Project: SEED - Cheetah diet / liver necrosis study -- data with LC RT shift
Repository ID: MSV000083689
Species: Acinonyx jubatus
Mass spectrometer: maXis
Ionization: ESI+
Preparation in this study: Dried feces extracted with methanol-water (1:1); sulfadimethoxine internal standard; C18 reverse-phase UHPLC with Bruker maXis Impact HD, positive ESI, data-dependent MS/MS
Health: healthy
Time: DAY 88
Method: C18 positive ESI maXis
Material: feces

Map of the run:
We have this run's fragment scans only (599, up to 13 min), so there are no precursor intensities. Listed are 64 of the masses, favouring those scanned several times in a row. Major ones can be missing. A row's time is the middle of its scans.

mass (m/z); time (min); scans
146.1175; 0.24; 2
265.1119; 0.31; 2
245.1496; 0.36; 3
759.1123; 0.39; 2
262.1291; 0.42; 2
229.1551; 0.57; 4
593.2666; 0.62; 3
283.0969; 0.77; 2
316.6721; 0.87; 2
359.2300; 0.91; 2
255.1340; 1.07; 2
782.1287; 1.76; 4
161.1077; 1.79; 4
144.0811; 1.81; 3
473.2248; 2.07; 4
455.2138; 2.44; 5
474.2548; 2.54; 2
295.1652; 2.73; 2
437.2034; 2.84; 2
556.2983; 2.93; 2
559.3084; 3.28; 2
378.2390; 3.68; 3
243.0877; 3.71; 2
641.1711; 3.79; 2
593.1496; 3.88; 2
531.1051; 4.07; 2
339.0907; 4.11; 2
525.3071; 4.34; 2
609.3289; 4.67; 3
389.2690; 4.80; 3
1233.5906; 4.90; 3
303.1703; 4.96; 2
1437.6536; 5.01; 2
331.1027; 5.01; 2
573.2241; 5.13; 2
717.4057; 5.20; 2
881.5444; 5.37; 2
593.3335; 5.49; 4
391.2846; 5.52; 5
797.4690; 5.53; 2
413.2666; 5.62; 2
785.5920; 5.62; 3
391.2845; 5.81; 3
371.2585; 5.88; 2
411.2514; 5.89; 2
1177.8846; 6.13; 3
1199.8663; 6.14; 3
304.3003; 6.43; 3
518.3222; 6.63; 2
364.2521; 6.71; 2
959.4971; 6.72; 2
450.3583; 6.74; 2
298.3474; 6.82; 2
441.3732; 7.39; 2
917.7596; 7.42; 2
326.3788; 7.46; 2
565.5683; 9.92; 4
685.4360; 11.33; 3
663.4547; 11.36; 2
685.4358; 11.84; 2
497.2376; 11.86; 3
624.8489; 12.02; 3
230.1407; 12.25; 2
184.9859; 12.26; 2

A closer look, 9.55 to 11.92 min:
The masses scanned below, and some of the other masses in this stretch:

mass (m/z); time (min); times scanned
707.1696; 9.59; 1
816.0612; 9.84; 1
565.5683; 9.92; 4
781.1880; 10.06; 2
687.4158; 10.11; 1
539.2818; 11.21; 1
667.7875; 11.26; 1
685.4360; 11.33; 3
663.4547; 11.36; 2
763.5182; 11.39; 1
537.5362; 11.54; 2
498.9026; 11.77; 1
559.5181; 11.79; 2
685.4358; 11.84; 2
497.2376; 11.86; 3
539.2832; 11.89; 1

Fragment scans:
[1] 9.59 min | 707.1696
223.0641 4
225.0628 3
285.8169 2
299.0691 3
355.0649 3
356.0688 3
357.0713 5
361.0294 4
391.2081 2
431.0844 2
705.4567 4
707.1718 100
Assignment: Reads as siloxane background ion. This scan alone may not settle the call. (p = 0.93)

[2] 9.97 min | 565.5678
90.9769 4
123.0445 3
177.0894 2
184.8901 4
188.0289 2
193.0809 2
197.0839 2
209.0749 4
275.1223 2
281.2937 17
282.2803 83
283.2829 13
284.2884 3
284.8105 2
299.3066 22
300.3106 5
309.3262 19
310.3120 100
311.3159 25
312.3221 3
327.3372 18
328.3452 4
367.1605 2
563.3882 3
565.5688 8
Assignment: Ion formula C36H73N2O2+; adduct and structure open.

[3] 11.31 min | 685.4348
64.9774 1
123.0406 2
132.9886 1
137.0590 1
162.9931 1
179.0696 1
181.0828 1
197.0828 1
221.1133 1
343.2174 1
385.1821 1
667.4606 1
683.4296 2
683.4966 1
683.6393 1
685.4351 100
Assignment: Tentative composition C42H63NaO4P+. This scan alone may not settle the call.

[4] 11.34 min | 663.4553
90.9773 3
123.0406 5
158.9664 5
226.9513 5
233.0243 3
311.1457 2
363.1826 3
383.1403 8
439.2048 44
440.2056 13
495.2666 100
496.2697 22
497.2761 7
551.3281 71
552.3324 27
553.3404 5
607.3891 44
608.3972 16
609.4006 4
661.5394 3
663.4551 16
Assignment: C42H63O4P, seen as [M+H]+. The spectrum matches Tris(2,4-di-tert-butylphenyl)phosphate, CC(C)(C)c1ccc(OP(=O)(Oc2ccc(C(C)(C)C)cc2C(C)(C)C)Oc2ccc(C(C)(C)C)cc2C(C)(C)C)c(C(C)(C)C)c1 (MSI level 2). No standard was run, so an isomer is possible.
Peaks: 383.1403 C22H24O4P+; 439.2048 C26H32O4P+; 495.2666 C30H40O4P+; 551.3281 C34H48O4P+; 663.4551 precursor

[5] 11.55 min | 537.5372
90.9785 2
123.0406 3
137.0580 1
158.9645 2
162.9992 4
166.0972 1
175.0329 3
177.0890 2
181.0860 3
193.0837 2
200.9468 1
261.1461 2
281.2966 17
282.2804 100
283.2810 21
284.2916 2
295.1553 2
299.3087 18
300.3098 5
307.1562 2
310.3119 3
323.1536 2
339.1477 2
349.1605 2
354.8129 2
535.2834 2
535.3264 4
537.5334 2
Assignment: Tentative composition C34H69N2O2+. This scan alone may not settle the call. (p = 0.84).
Peaks: 282.2804 C18H36NO+; 537.5334 precursor
Ranked candidates for C34H68N2O2 [M+H]+: N-[2-(hexadecanoylamino)ethyl]hexadecanamide, CCCCCCCCCCCCCCCC(=O)NCCNC(=O)CCCCCCCCCCCCCCC 0.28; 2-hexyl-N-[2-(2-hexyldecanoylamino)ethyl]decanamide, CCCCCCCCC(CCCCCC)C(=O)NCCNC(=O)C(CCCCCC)CCCCCCCC 0.05; not listed 0.67

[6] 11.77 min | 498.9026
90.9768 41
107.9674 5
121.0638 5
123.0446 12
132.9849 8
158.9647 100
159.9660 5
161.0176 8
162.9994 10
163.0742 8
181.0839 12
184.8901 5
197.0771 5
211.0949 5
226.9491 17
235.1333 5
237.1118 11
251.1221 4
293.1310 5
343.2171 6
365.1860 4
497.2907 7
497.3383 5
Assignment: Reads as salt cluster ion. (p = 0.64)

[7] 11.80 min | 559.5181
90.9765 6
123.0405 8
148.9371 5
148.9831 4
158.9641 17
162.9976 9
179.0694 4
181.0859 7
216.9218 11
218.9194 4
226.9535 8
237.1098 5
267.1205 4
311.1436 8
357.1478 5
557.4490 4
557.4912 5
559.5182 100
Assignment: Reads as inorganic or metal-containing ion. (p = 0.80)

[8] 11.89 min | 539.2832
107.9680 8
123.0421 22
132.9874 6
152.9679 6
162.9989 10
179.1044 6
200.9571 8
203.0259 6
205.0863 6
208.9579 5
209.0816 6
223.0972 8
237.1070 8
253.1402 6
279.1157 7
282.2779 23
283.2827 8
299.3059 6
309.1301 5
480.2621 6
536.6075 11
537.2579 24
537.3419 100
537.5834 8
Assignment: Tentative composition C26H44NaO10+. This spectrum alone may not be enough to confirm it. Some main peaks are unassigned, so the spectrum may be mixed.

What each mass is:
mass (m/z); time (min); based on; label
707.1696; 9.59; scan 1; probably a siloxane background ion
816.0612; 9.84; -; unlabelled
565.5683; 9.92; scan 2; probably C36H73N2O2+
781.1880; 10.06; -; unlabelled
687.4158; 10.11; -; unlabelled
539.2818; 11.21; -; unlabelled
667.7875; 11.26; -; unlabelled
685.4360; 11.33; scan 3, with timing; probably [M+Na]+ of the molecule that gives 663.4547 (putatively Tris(2,4-di-tert-butylphenyl)phosphate), usually a lab contaminant
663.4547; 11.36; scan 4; putatively Tris(2,4-di-tert-butylphenyl)phosphate, C42H63O4P [M+H]+, usually a lab contaminant
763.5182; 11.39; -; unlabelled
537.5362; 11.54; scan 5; tentatively C34H69N2O2+
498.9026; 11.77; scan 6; probably a salt cluster ion
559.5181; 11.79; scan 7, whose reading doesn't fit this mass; unlabelled
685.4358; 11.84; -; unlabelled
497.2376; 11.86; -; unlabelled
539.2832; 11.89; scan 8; tentatively C26H44NaO10+ (the spectrum may be mixed)

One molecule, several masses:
- At 11.36 min, 2 masses probably come from one molecule, putatively Tris(2,4-di-tert-butylphenyl)phosphate (C42H63O4P), usually a lab contaminant: 663.4547 [M+H]+ and 685.4360 [M+Na]+.